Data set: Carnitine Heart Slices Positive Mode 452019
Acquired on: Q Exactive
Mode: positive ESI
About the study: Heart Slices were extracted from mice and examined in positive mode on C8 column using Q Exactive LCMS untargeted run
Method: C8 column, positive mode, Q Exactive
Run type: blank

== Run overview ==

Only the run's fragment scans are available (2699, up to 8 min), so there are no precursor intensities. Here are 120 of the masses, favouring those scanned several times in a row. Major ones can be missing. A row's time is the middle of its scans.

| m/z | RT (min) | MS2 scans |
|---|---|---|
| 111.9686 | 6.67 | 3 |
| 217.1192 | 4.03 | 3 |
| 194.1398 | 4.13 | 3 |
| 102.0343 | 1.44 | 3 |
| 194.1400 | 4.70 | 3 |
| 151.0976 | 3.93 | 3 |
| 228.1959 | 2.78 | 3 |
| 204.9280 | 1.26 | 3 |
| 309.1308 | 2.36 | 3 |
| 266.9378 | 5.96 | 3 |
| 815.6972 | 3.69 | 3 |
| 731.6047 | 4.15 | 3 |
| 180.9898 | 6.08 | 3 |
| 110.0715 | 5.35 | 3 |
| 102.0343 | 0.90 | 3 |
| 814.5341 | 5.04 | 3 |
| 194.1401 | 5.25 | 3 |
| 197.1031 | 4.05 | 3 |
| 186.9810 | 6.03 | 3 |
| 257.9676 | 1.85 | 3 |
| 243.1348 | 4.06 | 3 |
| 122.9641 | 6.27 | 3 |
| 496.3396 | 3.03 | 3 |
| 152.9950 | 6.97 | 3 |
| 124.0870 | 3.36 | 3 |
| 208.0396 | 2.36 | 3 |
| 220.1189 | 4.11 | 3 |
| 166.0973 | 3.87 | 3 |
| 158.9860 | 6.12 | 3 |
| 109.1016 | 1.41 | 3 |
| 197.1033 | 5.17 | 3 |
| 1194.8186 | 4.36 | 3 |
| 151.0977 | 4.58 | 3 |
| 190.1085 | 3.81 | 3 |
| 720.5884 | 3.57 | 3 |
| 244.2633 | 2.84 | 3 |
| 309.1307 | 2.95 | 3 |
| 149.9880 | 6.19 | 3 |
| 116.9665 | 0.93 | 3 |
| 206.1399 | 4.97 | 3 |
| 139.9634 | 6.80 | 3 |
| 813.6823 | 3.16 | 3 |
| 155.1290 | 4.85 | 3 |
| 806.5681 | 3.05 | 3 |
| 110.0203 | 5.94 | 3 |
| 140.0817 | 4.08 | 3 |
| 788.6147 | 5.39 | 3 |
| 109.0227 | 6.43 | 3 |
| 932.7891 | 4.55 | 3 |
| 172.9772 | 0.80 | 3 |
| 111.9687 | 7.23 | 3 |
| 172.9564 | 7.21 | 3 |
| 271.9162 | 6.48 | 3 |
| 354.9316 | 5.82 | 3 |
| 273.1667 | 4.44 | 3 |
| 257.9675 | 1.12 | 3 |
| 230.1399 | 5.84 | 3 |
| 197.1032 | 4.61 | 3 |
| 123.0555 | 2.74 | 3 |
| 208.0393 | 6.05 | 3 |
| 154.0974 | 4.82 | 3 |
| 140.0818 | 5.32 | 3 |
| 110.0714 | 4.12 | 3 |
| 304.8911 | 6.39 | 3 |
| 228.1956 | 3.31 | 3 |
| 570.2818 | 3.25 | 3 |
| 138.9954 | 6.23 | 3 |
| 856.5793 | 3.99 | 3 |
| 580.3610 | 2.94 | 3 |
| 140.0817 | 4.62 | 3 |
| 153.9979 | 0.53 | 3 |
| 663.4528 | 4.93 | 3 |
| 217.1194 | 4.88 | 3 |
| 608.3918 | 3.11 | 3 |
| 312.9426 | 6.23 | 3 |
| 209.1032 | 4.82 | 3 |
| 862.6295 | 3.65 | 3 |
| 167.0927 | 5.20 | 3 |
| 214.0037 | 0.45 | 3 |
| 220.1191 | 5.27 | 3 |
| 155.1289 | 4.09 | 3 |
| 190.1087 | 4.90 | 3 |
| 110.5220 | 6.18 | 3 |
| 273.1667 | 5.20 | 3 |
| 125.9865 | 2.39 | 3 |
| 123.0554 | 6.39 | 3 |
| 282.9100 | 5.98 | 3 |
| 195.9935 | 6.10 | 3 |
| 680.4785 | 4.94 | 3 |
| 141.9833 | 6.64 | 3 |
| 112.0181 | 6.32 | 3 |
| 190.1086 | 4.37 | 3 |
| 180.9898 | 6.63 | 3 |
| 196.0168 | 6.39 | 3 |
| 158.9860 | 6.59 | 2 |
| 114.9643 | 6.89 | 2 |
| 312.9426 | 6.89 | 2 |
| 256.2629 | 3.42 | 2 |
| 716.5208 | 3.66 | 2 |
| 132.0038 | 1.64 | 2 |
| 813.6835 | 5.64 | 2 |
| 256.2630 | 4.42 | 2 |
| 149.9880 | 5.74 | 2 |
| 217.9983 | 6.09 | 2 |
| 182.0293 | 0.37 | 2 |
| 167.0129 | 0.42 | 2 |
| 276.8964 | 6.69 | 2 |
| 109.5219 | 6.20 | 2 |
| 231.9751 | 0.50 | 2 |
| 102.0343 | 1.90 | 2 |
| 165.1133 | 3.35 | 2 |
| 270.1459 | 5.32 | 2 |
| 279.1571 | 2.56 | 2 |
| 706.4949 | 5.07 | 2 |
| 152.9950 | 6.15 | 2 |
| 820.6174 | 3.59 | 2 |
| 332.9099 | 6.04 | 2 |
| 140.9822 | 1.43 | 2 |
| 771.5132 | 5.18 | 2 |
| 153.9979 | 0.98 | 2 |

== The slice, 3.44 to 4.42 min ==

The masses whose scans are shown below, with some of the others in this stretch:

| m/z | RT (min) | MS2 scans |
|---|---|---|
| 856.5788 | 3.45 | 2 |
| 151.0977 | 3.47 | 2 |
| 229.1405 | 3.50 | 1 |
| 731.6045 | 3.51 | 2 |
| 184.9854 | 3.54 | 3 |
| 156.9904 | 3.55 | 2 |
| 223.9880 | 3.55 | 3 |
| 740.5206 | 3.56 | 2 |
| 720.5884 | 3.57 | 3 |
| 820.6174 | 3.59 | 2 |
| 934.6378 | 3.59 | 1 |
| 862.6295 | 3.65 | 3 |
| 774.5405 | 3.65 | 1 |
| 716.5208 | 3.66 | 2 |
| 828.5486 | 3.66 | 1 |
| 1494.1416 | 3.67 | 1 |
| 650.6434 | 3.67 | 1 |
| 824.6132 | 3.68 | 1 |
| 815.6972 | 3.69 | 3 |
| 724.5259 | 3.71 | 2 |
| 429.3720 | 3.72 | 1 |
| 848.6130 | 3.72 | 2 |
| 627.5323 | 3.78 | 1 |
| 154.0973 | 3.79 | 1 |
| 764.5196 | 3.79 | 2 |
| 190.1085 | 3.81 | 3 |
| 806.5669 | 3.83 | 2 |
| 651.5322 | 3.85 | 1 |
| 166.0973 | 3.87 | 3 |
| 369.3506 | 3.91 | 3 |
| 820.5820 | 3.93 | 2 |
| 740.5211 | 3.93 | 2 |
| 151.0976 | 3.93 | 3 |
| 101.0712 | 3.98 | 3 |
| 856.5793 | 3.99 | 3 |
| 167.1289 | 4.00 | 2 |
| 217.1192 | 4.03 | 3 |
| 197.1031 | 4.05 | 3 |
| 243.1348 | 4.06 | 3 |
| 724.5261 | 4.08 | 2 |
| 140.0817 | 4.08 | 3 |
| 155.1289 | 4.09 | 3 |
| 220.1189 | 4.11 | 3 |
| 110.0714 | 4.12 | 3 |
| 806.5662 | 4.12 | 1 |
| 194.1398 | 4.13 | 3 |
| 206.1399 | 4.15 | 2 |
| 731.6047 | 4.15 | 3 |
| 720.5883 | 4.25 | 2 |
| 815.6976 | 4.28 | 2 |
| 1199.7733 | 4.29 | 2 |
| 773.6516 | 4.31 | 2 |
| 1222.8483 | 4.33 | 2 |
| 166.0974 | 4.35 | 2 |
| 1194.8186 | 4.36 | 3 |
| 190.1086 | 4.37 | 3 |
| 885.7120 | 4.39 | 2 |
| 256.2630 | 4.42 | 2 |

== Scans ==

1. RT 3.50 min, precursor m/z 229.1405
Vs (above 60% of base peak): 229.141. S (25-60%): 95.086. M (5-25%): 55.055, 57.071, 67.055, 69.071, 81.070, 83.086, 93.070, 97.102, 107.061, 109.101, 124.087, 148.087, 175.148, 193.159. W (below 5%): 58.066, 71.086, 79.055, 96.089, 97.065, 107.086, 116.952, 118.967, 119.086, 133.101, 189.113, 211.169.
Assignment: Likely formula C10H22O4 ([M+Na]+, ion C10H22NaO4+). Another ion of the same compound would help confirm this. Confidence 0.77.
Peak formulas, by exact mass: 229.141 C10H22NaO4+ precursor; 133.101 C10H13+; 119.086 C9H11+; 109.101 C8H13+; 107.086 C8H11+; 97.102 C7H13+; 97.065 C6H9O+; 95.086 C7H11+; 93.070 C7H9+; 83.086 C6H11+; 81.070 C6H9+; 79.055 C6H7+; 71.086 C5H11+; 69.071 C5H9+; 67.055 C5H7+; 57.071 C4H9+; 55.055 C4H7+

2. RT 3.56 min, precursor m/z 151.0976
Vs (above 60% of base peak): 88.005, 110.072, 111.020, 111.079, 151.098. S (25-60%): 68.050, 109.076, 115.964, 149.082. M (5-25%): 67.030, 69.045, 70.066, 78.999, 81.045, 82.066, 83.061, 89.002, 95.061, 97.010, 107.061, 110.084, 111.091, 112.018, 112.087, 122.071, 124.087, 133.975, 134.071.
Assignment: Ion formula C7H11N4+; adduct and structure open. Confidence 0.91.
Peak formulas, by exact mass: 151.098 C7H11N4+ precursor; 134.071 C7H8N3+; 124.087 C6H10N3+; 122.071 C6H8N3+; 112.087 C5H10N3+; 111.091 C6H11N2+; 110.072 C5H8N3+; 109.076 C6H9N2+; 107.061 C6H7N2+; 95.061 C5H7N2+; 83.061 C4H7N2+; 82.066 C5H8N+; 81.045 C4H5N2+; 70.066 C4H8N+; 69.045 C3H5N2+; 68.050 C4H6N+; 67.030 C3H3N2+

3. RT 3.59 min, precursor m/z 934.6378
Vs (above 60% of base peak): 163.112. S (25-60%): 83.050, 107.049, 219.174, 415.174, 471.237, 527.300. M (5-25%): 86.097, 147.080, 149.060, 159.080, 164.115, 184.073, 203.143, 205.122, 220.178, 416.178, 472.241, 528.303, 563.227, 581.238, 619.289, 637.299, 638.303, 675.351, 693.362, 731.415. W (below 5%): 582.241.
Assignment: Likely CC(C)(C)c1cc(CCC(=O)OCC(CO)(COC(=O)CCc2cc(C(C)(C)C)c(O)c(C(C)(C)C)c2)COC(=O)CCc2cc(C(C)(C)C)c(O)c(C(C)(C)C)c2)cc(C(C)(C)C)c1O (C56H84O10, [M+NH4]+). Confidence 0.74.
Peak formulas, by exact mass: 693.362 C40H53O10+; 581.238 C32H37O10+; 527.300 C31H43O7+; 471.237 C27H35O7+; 415.174 C23H27O7+; 219.174 C15H23O+ (piece *Cc1cc(C(C)(C)C)c(O)c(C(C)(C)C)c1); 205.122 C13H17O2+; 203.143 C14H19O+; 163.112 C11H15O+; 159.080 C11H11O+; 149.060 C9H9O2+; 147.080 C10H11O+; 107.049 C7H7O+ hydroxybenzyl; 83.050 C5H7O+
Possible structures for C56H84O10 [M+NH4]+ (probability): CC(C)(C)c1cc(CCC(=O)OCC(CO)(COC(=O)CCc2cc(C(C)(C)C)c(O)c(C(C)(C)C)c2)COC(=O)CCc2cc(C(C)(C)C)c(O)c(C(C)(C)C)c2)cc(C(C)(C)C)c1O, p=0.74; something else, p=0.26

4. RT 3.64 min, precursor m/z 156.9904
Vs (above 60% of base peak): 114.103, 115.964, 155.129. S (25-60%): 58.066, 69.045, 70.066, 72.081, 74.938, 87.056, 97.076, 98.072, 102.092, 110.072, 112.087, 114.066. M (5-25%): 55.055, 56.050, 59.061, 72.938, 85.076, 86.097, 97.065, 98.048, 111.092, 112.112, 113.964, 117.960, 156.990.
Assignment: Not annotated.

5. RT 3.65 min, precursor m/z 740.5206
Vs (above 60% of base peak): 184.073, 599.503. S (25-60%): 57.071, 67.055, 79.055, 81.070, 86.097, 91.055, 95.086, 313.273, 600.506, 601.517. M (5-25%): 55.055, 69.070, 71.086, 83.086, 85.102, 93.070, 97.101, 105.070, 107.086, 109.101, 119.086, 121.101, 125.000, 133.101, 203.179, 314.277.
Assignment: Ion formula probably C41H75NO8P+. Confidence 0.89. Likely class: Glycerophospholipids.
Peak formulas, by exact mass: 599.503 C39H67O4+; 313.273 C19H37O3+; 203.179 C15H23+; 184.073 C5H15NO4P+; 133.101 C10H13+; 125.000 C2H6O4P+; 121.101 C9H13+; 119.086 C9H11+; 109.101 C8H13+; 107.086 C8H11+; 105.070 C8H9+; 97.101 C7H13+; 95.086 C7H11+; 93.070 C7H9+; 91.055 C7H7+; 86.097 C5H12N+; 85.102 C6H13+; 83.086 C6H11+; 81.070 C6H9+; 79.055 C6H7+; 71.086 C5H11+; 69.070 C5H9+; 67.055 C5H7+; 57.071 C4H9+; 55.055 C4H7+

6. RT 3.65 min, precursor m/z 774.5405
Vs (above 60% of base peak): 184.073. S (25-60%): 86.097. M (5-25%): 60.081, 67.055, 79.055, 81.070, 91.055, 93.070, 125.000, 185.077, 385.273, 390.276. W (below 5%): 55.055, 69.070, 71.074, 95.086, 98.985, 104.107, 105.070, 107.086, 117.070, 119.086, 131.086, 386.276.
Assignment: Ion formula probably C45H77NO7P+. This scan alone may not settle the call. Confidence 0.71.
Peak formulas, by exact mass: 390.276 C20H41NO4P+; 184.073 C5H15NO4P+; 125.000 C2H6O4P+; 105.070 C8H9+; 95.086 C7H11+; 93.070 C7H9+; 91.055 C7H7+; 86.097 C5H12N+; 81.070 C6H9+; 79.055 C6H7+; 67.055 C5H7+; 60.081 C3H10N+

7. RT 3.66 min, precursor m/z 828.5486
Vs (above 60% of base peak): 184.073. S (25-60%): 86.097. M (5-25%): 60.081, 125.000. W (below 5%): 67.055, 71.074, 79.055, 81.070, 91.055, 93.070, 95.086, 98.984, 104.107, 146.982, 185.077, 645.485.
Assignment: Ion formula probably C46H80NNaO8P+. Confidence 0.85. Likely class: Glycerophospholipids.
Peak formulas, by exact mass: 86.097 C5H12N+; 81.070 C6H9+; 60.081 C3H10N+

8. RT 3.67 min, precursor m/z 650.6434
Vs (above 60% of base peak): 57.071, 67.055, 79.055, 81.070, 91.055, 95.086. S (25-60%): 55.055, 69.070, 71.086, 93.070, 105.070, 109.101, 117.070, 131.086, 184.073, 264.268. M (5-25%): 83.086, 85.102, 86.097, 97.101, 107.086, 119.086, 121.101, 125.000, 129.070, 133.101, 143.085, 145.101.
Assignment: Ranked ion formulas (unconfirmed): C42H84NO3+, score 0.87. The first would be C42H83NO3 as [M+H]+. Under C42H84NO3+: fragment formulas: 264.268 C18H34N+, 145.101 C11H13+, 143.085 C11H11+, 133.101 C10H13+, 131.086 C10H11+, 129.070 C10H9+, 121.101 C9H13+, 119.086 C9H11+, 117.070 C9H9+, 109.101 C8H13+, 107.086 C8H11+, 105.070 C8H9+, 97.101 C7H13+, 95.086 C7H11+, 93.070 C7H9+, 91.055 C7H7+, 86.097 C5H12N+, 85.102 C6H13+, 83.086 C6H11+, 81.070 C6H9+, 79.055 C6H7+, 71.086 C5H11+, 69.070 C5H9+, 67.055 C5H7+, 57.071 C4H9+, 55.055 C4H7+.

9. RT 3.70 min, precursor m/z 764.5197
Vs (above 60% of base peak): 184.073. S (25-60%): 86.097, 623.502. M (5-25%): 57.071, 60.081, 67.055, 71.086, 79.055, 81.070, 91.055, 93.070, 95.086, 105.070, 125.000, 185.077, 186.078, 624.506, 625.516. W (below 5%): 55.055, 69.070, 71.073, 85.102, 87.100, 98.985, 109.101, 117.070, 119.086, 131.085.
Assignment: Ion formula probably C43H75NO8P+. Confidence 0.76. Likely class: Glycerophospholipids.
Peak formulas, by exact mass: 184.073 C5H15NO4P+; 131.085 C10H11+; 125.000 C2H6O4P+; 117.070 C9H9+; 105.070 C8H9+; 95.086 C7H11+; 93.070 C7H9+; 91.055 C7H7+; 86.097 C5H12N+; 81.070 C6H9+; 79.055 C6H7+; 71.086 C5H11+; 67.055 C5H7+; 60.081 C3H10N+; 57.071 C4H9+; 55.055 C4H7+

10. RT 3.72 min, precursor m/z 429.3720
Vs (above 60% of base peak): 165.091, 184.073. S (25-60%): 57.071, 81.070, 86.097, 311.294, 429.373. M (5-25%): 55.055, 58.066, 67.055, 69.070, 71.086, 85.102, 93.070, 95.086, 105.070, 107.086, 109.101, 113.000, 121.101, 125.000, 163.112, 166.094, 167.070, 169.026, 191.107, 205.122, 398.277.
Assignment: Low-mass fragments fit 121.101 C9H13+, 109.101 C8H13+, 107.086 C8H11+, 105.070 C8H9+, 95.086 C7H11+, 93.070 C7H9+, 86.097 C5H12N+, 85.102 C6H13+, 81.070 C6H9+, 71.086 C5H11+, 69.070 C5H9+, 67.055 C5H7+, 58.066 C3H8N+, 57.071 C4H9+, 55.055 C4H7+.

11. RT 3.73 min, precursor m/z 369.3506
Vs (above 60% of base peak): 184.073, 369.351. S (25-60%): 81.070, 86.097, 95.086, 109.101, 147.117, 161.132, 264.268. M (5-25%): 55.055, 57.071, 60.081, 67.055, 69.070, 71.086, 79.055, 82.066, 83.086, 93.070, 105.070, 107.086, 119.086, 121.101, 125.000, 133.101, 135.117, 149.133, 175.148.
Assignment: Low-mass fragments fit 161.132 C12H17+, 149.133 C11H17+, 147.117 C11H15+, 135.117 C10H15+, 133.101 C10H13+, 121.101 C9H13+, 119.086 C9H11+, 109.101 C8H13+, 107.086 C8H11+, 105.070 C8H9+, 95.086 C7H11+, 93.070 C7H9+, 86.097 C5H12N+, 83.086 C6H11+, 82.066 C5H8N+, 81.070 C6H9+, 79.055 C6H7+, 71.086 C5H11+, 69.070 C5H9+, 67.055 C5H7+, 60.081 C3H10N+, 57.071 C4H9+, 55.055 C4H7+.

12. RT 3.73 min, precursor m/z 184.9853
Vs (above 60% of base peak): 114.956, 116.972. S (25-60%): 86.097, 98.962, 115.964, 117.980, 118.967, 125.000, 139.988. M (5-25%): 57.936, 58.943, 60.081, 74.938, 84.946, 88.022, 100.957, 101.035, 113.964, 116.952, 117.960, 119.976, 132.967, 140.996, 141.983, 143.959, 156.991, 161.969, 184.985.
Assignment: Reads as inorganic or metal-containing ion. Confidence 0.80.

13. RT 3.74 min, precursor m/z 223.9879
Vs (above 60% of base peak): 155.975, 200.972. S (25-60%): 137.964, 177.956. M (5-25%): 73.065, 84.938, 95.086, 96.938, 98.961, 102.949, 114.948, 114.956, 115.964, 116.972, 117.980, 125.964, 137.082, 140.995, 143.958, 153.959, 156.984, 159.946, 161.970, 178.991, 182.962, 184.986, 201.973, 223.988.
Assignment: Reads as inorganic or metal-containing ion. Confidence 0.65.

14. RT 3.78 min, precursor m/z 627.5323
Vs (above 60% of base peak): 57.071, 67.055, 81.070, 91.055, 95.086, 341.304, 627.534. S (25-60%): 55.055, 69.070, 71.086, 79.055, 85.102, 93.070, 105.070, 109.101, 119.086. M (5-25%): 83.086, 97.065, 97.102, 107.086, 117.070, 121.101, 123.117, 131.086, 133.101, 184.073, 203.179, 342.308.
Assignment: Ion formula probably C41H71O4+. Confidence 0.51.
Peak formulas, by exact mass: 627.534 C41H71O4+ precursor; 341.304 C21H41O3+; 203.179 C15H23+; 133.101 C10H13+; 131.086 C10H11+; 123.117 C9H15+; 121.101 C9H13+; 119.086 C9H11+; 117.070 C9H9+; 109.101 C8H13+; 107.086 C8H11+; 105.070 C8H9+; 97.102 C7H13+; 97.065 C6H9O+; 95.086 C7H11+; 93.070 C7H9+; 91.055 C7H7+; 85.102 C6H13+; 83.086 C6H11+; 81.070 C6H9+; 79.055 C6H7+; 71.086 C5H11+; 69.070 C5H9+; 67.055 C5H7+; 57.071 C4H9+; 55.055 C4H7+

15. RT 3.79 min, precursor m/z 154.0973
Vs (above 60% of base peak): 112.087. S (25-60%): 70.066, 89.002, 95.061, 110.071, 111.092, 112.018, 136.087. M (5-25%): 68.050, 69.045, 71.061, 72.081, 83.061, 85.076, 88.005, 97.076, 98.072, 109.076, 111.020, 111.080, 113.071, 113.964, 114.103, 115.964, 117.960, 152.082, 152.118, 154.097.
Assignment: [M+H]+ of C7H11N3O; best candidate, uncertain: N-Acetylhistamine, CC(=O)NCCc1c[nH]cn1. Confidence 0.58.
Peak formulas, by exact mass: 154.097 C7H12N3O+ precursor; 136.087 C7H10N3+; 113.071 C5H9N2O+; 112.087 C5H10N3+; 111.092 C6H11N2+; 110.071 C5H8N3+; 109.076 C6H9N2+; 98.072 C4H8N3+; 97.076 C5H9N2+; 95.061 C5H7N2+; 85.076 C4H9N2+; 83.061 C4H7N2+; 72.081 C4H10N+; 71.061 C3H7N2+; 70.066 C4H8N+; 69.045 C3H5N2+; 68.050 C4H6N+
Possible structures for C7H11N3O [M+H]+ (probability): N-Acetylhistamine, CC(=O)NCCc1c[nH]cn1, p=0.58; something else, p=0.42

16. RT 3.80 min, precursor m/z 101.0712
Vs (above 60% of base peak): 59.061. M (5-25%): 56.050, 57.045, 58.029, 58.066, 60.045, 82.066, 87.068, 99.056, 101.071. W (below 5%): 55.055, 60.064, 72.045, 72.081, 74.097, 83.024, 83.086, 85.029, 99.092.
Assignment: Likely formula C4H8N2O ([M+H]+, ion C4H9N2O+). Confidence 0.82.
Peak formulas, by exact mass: 101.071 C4H9N2O+ precursor; 60.045 C2H6NO+; 59.061 C2H7N2+; 58.066 C3H8N+; 58.029 C2H4NO+; 57.045 C2H5N2+; 56.050 C3H6N+

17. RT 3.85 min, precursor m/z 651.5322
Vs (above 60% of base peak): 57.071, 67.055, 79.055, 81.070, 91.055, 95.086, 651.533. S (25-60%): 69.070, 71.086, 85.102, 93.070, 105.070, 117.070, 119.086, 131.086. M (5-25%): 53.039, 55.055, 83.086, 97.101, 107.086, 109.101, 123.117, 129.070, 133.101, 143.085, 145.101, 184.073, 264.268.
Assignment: Ion formula probably C43H71O4+.
Peak formulas, by exact mass: 651.533 C43H71O4+ precursor; 145.101 C11H13+; 143.085 C11H11+; 133.101 C10H13+; 131.086 C10H11+; 129.070 C10H9+; 123.117 C9H15+; 119.086 C9H11+; 117.070 C9H9+; 109.101 C8H13+; 107.086 C8H11+; 105.070 C8H9+; 97.101 C7H13+; 95.086 C7H11+; 93.070 C7H9+; 91.055 C7H7+; 85.102 C6H13+; 83.086 C6H11+; 81.070 C6H9+; 79.055 C6H7+; 71.086 C5H11+; 69.070 C5H9+; 67.055 C5H7+; 57.071 C4H9+; 55.055 C4H7+; 53.039 C4H5+

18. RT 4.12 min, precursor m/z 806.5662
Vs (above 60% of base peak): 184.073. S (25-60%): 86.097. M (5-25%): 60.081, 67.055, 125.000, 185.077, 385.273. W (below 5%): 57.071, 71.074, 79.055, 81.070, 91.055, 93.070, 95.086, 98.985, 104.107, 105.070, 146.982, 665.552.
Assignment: Probably PC 38:6, C46H80NO8P, as [M+H]+. Confidence 0.80.
Peak formulas, by exact mass: 184.073 C5H15NO4P+; 125.000 C2H6O4P+; 91.055 C7H7+; 86.097 C5H12N+; 81.070 C6H9+; 67.055 C5H7+; 60.081 C3H10N+

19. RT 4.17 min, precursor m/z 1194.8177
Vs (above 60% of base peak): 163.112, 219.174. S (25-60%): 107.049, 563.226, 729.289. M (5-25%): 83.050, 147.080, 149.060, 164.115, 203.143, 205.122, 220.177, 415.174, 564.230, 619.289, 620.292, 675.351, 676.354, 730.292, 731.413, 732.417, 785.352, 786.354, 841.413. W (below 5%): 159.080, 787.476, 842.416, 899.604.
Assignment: Likely Antioxidant 1010, CC(C)(C)c1cc(CCC(=O)OCC(COC(=O)CCc2cc(C(C)(C)C)c(O)c(C(C)(C)C)c2)(COC(=O)CCc2cc(C(C)(C)C)c(O)c(C(C)(C)C)c2)COC(=O)CCc2cc(C(C)(C)C)c(O)c(C(C)(C)C)c2)cc(C(C)(C)C)c1O (C73H108O12, [M+NH4]+). Confidence 0.83.
Peak formulas, by exact mass: 787.476 C48H67O9+; 785.352 C45H53O12+; 729.289 C41H45O12+; 415.174 C23H27O7+; 219.174 C15H23O+ (piece *Cc1cc(C(C)(C)C)c(O)c(C(C)(C)C)c1); 205.122 C13H17O2+; 203.143 C14H19O+; 163.112 C11H15O+; 149.060 C9H9O2+; 147.080 C10H11O+; 107.049 C7H7O+ hydroxybenzyl; 83.050 C5H7O+
Possible structures for C73H108O12 [M+NH4]+ (probability): Antioxidant 1010, CC(C)(C)c1cc(CCC(=O)OCC(COC(=O)CCc2cc(C(C)(C)C)c(O)c(C(C)(C)C)c2)(COC(=O)CCc2cc(C(C)(C)C)c(O)c(C(C)(C)C)c2)COC(=O)CCc2cc(C(C)(C)C)c(O)c(C(C)(C)C)c2)cc(C(C)(C)C)c1O, p=0.83; something else, p=0.17

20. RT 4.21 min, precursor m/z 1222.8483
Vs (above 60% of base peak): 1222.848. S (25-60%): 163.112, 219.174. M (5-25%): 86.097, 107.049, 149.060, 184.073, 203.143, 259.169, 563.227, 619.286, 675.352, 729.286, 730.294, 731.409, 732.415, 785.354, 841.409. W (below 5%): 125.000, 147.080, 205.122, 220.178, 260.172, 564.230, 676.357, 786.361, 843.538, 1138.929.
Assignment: Low-mass fragments fit 107.049 C7H7O+, 86.097 C5H12N+.

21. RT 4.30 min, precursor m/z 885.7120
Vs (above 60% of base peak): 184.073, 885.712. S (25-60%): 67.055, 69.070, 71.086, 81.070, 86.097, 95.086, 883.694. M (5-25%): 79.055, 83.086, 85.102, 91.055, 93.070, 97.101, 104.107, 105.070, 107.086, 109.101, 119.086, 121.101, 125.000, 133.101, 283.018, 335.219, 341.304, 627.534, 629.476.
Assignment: Low-mass fragments fit 133.101 C10H13+, 121.101 C9H13+, 119.086 C9H11+, 109.101 C8H13+, 107.086 C8H11+, 105.070 C8H9+, 104.107 C5H14NO+, 97.101 C7H13+, 95.086 C7H11+, 93.070 C7H9+, 91.055 C7H7+, 86.097 C5H12N+, 85.102 C6H13+, 83.086 C6H11+, 81.070 C6H9+, 79.055 C6H7+, 71.086 C5H11+, 69.070 C5H9+, 67.055 C5H7+.

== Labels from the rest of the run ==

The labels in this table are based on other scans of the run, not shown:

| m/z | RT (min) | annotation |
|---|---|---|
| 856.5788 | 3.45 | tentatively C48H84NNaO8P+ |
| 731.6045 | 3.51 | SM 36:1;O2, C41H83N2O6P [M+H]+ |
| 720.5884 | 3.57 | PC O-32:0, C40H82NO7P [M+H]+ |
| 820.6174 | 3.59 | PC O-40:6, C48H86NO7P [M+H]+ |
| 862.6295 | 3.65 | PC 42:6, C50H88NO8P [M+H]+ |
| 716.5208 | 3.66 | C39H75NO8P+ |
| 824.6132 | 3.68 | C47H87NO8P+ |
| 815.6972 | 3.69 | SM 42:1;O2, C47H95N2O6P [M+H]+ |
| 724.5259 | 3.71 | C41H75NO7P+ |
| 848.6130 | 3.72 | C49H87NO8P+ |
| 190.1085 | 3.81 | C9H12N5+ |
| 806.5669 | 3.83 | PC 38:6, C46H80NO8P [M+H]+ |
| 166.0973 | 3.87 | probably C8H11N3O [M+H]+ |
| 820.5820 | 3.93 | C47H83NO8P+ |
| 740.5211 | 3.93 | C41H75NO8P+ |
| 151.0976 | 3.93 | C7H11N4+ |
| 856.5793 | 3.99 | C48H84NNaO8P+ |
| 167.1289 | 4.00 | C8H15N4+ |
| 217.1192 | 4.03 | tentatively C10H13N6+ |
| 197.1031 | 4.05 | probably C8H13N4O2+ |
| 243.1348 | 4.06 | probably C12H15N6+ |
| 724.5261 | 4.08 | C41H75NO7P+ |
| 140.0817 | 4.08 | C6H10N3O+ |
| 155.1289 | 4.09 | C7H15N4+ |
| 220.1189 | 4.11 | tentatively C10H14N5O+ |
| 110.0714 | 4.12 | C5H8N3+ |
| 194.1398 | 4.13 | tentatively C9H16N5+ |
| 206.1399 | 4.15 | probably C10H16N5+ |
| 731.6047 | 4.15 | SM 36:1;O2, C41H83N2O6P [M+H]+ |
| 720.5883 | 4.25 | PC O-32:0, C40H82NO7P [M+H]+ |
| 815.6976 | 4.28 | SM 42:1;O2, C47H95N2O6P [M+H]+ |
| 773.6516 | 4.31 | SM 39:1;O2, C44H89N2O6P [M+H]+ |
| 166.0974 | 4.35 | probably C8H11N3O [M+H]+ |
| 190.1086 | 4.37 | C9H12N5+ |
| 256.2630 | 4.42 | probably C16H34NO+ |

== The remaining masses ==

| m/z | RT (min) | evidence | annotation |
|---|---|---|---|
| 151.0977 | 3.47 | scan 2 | C7H11N4+ |
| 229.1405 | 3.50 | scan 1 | probably C10H22O4 [M+Na]+ |
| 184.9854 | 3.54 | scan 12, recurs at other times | probably an inorganic or metal-containing ion (perhaps background, or a peak's tail) |
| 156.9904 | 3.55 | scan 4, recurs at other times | unknown (perhaps background, or a peak's tail) |
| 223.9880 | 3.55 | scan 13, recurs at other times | probably an inorganic or metal-containing ion (perhaps background, or a peak's tail) |
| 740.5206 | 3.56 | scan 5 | tentatively C41H75NO8P+ |
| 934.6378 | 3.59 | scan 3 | likely CC(C)(C)c1cc(CCC(=O)OCC(CO)(COC(=O)CCc2cc(C(C)(C)C)c(O)c(C(C)(C)C)c2)COC(=O)CCc2cc(C(C)(C)C)c(O)c(C(C)(C)C)c2)cc(C(C)(C)C)c1O, C56H84O10 [M+NH4]+, usually a lab contaminant |
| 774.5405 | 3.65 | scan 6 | tentatively C45H77NO7P+ |
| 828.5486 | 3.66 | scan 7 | tentatively C46H80NNaO8P+ |
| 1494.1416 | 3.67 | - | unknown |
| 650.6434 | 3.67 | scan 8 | unknown |
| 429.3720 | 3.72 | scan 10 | unknown |
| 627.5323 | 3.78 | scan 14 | tentatively C41H71O4+ |
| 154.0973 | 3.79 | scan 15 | tentatively N-Acetylhistamine, C7H11N3O [M+H]+ |
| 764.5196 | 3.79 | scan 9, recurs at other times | tentatively C43H75NO8P+ (perhaps background, or a peak's tail) |
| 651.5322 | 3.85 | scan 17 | tentatively C43H71O4+ |
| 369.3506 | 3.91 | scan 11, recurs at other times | unknown (perhaps background, or a peak's tail) |
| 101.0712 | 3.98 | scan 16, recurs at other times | probably C4H8N2O [M+H]+ (perhaps background, or a peak's tail) |
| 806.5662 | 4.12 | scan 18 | likely PC 38:6, C46H80NO8P [M+H]+ |
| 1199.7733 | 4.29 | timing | probably [M+Na]+ of the molecule that gives 1194.8186 (likely Antioxidant 1010), usually a lab contaminant |
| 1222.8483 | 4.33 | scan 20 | unknown |
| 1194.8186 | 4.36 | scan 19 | likely Antioxidant 1010, C73H108O12 [M+NH4]+, usually a lab contaminant |
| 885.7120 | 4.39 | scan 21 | unknown |

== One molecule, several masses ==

- At 4.36 min, 2 masses probably come from one molecule, likely Antioxidant 1010 (C73H108O12), usually a lab contaminant: 1194.8186 [M+NH4]+ and 1199.7733 [M+Na]+.